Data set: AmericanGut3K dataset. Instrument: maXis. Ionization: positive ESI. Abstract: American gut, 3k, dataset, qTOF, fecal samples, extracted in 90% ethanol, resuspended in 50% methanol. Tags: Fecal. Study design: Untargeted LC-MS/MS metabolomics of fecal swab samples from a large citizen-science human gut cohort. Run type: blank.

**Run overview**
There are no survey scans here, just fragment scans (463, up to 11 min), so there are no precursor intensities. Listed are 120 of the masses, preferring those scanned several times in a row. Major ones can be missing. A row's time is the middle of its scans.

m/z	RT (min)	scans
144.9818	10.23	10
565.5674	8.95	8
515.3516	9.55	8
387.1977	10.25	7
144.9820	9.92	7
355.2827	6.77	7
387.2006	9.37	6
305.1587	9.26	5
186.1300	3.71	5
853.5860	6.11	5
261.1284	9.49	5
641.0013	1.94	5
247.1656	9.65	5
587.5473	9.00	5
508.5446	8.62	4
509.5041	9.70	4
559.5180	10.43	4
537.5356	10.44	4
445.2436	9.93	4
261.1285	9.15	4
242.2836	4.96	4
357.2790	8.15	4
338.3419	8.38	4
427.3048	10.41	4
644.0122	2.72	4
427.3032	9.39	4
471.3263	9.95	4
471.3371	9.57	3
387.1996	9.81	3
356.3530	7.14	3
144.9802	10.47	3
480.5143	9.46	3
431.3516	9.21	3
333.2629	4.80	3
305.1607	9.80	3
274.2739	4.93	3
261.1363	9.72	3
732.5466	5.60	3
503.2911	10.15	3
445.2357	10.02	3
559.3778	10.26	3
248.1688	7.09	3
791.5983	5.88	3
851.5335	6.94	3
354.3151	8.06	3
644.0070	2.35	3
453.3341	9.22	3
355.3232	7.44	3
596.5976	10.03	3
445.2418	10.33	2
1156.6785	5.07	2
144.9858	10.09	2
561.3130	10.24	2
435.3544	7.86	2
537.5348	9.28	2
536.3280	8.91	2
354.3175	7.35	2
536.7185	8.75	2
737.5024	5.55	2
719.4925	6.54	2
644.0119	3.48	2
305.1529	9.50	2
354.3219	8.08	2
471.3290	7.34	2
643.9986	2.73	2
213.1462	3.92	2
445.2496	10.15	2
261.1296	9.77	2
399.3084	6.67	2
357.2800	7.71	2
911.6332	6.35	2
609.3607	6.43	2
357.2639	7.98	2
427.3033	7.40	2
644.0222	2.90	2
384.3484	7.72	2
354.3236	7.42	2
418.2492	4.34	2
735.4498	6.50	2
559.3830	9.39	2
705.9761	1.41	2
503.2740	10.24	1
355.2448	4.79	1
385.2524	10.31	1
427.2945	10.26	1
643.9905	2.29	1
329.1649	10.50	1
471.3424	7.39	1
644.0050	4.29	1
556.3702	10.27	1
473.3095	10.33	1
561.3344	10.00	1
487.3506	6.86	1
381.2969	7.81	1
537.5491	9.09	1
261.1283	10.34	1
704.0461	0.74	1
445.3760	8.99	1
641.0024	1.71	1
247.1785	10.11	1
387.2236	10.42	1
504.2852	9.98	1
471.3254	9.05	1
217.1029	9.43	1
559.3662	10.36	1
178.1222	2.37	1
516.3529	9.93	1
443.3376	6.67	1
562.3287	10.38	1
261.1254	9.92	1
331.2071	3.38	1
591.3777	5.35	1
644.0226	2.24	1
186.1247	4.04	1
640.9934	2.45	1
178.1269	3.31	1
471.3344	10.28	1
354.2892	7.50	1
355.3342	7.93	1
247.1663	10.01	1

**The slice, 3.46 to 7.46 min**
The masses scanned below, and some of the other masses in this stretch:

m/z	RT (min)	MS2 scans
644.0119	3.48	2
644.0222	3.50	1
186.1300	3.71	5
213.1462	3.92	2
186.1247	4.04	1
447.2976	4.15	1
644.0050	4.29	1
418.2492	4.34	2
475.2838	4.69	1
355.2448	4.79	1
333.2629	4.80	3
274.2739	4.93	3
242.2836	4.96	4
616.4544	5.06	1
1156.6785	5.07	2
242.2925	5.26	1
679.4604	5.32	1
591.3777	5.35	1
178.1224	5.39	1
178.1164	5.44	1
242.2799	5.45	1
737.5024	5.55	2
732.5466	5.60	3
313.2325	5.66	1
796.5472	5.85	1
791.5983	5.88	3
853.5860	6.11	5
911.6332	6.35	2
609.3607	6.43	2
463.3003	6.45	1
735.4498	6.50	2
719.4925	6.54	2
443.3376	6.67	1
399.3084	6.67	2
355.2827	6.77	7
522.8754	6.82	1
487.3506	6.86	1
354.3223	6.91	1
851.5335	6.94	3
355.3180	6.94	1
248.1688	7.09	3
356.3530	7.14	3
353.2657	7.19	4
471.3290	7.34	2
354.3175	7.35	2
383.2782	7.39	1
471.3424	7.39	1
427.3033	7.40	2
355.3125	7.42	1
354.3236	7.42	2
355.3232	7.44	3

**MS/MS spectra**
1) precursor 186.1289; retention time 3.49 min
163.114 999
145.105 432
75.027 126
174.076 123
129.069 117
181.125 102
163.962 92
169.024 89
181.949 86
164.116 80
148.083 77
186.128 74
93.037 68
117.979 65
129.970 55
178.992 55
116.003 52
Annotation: Low-mass fragments fit 129.069 C10H9+.

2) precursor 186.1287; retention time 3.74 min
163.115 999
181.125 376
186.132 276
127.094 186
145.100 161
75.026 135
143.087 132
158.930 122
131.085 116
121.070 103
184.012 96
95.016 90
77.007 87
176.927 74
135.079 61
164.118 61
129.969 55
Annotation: Low-mass fragments fit 145.100 C11H13+, 131.085 C10H11+.

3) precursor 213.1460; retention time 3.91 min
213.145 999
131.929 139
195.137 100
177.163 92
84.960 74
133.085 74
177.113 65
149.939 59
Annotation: Ion formula probably C10H22NaO3+. Another ion of the same compound would help confirm this.

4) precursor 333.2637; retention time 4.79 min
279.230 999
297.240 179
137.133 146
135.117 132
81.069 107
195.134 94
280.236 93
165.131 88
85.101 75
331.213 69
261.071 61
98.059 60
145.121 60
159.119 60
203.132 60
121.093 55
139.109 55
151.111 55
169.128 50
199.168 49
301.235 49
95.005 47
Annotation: Likely formula C18H36O5 ([M+H]+, ion C18H37O5+). Likely class: Fatty Acyls.
Structure candidates for C18H36O5 [M+H]+, most likely first: 9,10,12-trihydroxyoctadecanoic acid, CCCCCCC(O)CC(O)C(O)CCCCCCCC(=O)O 0.08 | Isophloionolic acid, O=C(O)CCCCCCCC(O)C(O)CCCCCCCCO 0.05 | 9,10,13-trihydroxystearic acid, CCCCCC(O)CCC(O)C(O)CCCCCCCC(=O)O 0.04 | other 0.83
Fragment ions: 301.235 C17H33O4+ (CH4O lost) | 297.240 C18H33O3+ (2 H2O lost) | 279.230 C18H31O2+ (3 H2O lost) | 199.168 C12H23O2+ | 151.111 C10H15O+ | 145.121 C8H17O2+ | 135.117 C10H15+ | 85.101 C6H13+ | 81.069 C6H9+

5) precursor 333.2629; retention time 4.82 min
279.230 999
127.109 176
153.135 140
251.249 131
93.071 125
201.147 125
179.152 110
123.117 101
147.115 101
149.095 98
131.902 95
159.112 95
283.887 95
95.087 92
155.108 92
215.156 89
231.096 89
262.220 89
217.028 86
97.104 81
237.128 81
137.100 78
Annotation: Ion formula probably C18H37O5+. Likely class: Fatty Acyls.
Structure candidates for C18H36O5 [M+H]+, most likely first: Isophloionolic acid, O=C(O)CCCCCCCC(O)C(O)CCCCCCCCO 0.19 | 9,10,12-trihydroxyoctadecanoic acid, CCCCCCC(O)CC(O)C(O)CCCCCCCC(=O)O 0.06 | 9,10,13-trihydroxystearic acid, CCCCCC(O)CCC(O)C(O)CCCCCCCC(=O)O 0.05 | other 0.70
Fragment ions: 279.230 C18H31O2+ (3 H2O lost) | 149.095 C10H13O+ | 123.117 C9H15+

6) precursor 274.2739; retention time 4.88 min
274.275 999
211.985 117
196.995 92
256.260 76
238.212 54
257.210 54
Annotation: Ion formula C16H36NO2+; adduct and structure open.

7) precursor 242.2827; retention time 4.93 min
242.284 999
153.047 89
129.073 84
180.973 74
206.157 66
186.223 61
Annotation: Ion formula probably C16H36N+. A better scan would help confirm this.

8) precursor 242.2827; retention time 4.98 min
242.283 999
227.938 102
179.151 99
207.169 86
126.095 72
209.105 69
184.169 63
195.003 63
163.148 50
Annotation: Ion formula probably C16H36N+. A better scan would help confirm this.

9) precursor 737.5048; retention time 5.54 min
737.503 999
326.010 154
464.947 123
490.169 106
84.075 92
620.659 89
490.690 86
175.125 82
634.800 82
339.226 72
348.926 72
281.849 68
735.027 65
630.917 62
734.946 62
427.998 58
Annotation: Ion formula probably C36H74NaO13+. Another ion of the same compound would help confirm this.

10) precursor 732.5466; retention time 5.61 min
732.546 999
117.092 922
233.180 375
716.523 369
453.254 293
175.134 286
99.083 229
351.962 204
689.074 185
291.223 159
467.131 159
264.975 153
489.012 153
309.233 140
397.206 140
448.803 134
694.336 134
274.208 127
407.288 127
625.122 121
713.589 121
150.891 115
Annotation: Ion formula probably C36H78NO13+. A better scan would help confirm this.

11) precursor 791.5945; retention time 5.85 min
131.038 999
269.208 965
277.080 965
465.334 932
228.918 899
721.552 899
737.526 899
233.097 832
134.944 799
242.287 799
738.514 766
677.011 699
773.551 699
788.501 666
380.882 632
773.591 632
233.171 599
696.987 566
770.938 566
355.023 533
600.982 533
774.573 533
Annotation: Ion formula probably C42H84N2O9P+. A better scan would help confirm this.

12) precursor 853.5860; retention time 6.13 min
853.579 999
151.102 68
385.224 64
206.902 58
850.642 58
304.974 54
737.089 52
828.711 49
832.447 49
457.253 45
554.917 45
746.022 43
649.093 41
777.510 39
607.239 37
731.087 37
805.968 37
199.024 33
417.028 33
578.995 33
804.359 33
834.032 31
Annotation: Ion formula probably C42H86NaO15+. Another ion of the same compound would help confirm this.

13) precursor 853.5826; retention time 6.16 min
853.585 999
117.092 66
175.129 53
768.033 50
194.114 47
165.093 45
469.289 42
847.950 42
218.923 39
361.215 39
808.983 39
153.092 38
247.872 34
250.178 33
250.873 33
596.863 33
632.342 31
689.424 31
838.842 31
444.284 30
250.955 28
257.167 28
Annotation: Ion formula probably C42H86NaO15+. Another ion of the same compound would help confirm this.

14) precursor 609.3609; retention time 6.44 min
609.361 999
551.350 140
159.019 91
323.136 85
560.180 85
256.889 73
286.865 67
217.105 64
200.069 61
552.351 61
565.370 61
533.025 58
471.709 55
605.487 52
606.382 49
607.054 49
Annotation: Ion formula probably C31H54NaO10+. Another ion of the same compound would help confirm this.

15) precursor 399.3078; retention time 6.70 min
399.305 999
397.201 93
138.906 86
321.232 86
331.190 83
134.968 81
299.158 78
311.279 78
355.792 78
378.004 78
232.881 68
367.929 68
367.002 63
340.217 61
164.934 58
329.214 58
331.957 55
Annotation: Ion formula probably C21H44NaO5+. Another ion of the same compound would help confirm this.

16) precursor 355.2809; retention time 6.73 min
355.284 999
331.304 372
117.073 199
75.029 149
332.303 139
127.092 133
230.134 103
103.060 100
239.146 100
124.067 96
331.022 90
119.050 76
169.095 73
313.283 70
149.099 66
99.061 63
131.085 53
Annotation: Ion formula C19H40NaO4+; adduct and structure open. Another ion of the same compound would help confirm this.

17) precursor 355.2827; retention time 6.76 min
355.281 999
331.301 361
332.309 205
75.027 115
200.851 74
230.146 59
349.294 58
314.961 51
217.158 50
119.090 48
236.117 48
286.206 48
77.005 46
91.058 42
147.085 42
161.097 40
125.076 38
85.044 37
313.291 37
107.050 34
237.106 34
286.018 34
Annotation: Ion formula C21H39O4+; adduct and structure open. A better scan would help confirm this.

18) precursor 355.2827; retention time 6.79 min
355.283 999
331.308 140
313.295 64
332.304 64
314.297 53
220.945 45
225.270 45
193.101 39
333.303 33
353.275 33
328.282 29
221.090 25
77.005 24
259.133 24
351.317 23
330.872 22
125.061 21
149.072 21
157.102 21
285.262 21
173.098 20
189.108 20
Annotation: Ion formula probably C21H39O4+. A better scan would help confirm this.

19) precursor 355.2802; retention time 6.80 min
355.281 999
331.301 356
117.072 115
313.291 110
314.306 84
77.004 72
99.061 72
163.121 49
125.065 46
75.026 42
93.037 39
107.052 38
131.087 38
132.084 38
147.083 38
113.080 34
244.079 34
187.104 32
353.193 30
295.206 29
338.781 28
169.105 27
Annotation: Ion formula probably C19H40NaO4+. Another ion of the same compound would help confirm this.

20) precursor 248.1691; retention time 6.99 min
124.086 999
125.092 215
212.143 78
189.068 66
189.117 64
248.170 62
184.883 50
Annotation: Ion formula probably C12H19N6+. The selected precursor is its M+1 isotope peak.

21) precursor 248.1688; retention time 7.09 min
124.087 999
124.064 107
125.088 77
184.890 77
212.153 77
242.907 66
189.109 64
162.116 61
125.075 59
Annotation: Ion formula probably C12H19N6+. The selected precursor is its M+1 isotope peak.

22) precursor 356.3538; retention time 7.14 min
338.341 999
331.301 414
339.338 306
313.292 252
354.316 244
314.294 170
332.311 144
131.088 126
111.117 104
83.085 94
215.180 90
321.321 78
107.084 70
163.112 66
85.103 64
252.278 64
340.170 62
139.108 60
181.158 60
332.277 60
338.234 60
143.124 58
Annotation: Ion formula C22H46NO2+; adduct and structure open. A better scan would help confirm this. Much of the strong signal is not assigned to this ion.

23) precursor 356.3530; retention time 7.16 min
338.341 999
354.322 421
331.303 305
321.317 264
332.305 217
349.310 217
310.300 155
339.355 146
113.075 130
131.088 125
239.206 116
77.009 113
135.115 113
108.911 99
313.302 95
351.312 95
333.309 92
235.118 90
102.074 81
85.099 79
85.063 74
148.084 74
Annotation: Ion formula C22H46NO2+; adduct and structure open.

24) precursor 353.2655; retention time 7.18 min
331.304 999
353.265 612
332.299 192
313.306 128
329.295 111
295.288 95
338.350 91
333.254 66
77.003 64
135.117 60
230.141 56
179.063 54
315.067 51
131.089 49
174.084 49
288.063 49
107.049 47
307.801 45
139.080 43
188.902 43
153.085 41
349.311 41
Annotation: Ion formula C19H38NaO4+; adduct and structure open. Another ion of the same compound would help confirm this. Much of the strong signal is not assigned to this ion.

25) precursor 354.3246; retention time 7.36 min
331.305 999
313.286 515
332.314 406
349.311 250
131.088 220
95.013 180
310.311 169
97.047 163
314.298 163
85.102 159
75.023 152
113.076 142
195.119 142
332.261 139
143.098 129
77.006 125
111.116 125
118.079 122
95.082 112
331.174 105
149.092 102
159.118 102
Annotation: Low-mass fragments fit 111.116 C8H15+, 95.013 C5H3O2+, 85.102 C6H13+.

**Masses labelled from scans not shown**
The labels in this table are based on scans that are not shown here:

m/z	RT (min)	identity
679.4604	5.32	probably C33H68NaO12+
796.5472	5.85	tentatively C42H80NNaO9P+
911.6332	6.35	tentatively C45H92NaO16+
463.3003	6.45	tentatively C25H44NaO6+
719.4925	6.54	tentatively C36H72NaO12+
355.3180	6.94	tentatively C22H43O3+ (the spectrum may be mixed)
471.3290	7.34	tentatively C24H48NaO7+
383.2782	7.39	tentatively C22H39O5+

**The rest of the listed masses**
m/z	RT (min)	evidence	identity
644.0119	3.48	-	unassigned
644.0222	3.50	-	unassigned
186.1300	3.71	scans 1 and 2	unassigned
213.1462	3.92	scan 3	tentatively C10H22NaO3+
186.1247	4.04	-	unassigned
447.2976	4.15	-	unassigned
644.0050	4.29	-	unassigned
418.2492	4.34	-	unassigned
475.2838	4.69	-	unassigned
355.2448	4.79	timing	probably [M+Na]+ of the molecule that gives 333.2629 (C18H36O5)
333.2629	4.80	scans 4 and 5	probably C18H36O5 [M+H]+
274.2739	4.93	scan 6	probably C16H36NO2+
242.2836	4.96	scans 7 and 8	tentatively C16H36N+
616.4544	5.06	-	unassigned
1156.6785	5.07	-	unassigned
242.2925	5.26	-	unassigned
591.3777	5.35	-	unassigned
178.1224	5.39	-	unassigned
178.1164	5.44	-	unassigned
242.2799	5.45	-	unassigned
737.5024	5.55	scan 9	tentatively C36H74NaO13+
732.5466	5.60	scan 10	tentatively C36H78NO13+
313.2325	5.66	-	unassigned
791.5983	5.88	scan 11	tentatively C42H84N2O9P+
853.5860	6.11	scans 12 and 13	tentatively C42H86NaO15+
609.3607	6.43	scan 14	tentatively C31H54NaO10+
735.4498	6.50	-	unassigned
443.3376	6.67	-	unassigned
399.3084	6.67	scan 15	tentatively C21H44NaO5+
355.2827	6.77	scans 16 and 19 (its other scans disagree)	probably C19H40NaO4+
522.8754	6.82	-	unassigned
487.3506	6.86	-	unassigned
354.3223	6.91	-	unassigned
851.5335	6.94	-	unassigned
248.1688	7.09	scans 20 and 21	perhaps an isotope peak of C12H19N6+
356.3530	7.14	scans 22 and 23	probably C22H46NO2+ (the spectrum may be mixed)
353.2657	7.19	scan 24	probably C19H38NaO4+ (the spectrum may be mixed)
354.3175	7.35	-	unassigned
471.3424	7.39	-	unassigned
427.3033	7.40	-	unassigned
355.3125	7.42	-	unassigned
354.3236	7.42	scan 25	unassigned
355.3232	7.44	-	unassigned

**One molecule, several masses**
- At 4.80 min, 2 masses probably come from one molecule, C18H36O5: 333.2629 [M+H]+ and 355.2448 [M+Na]+.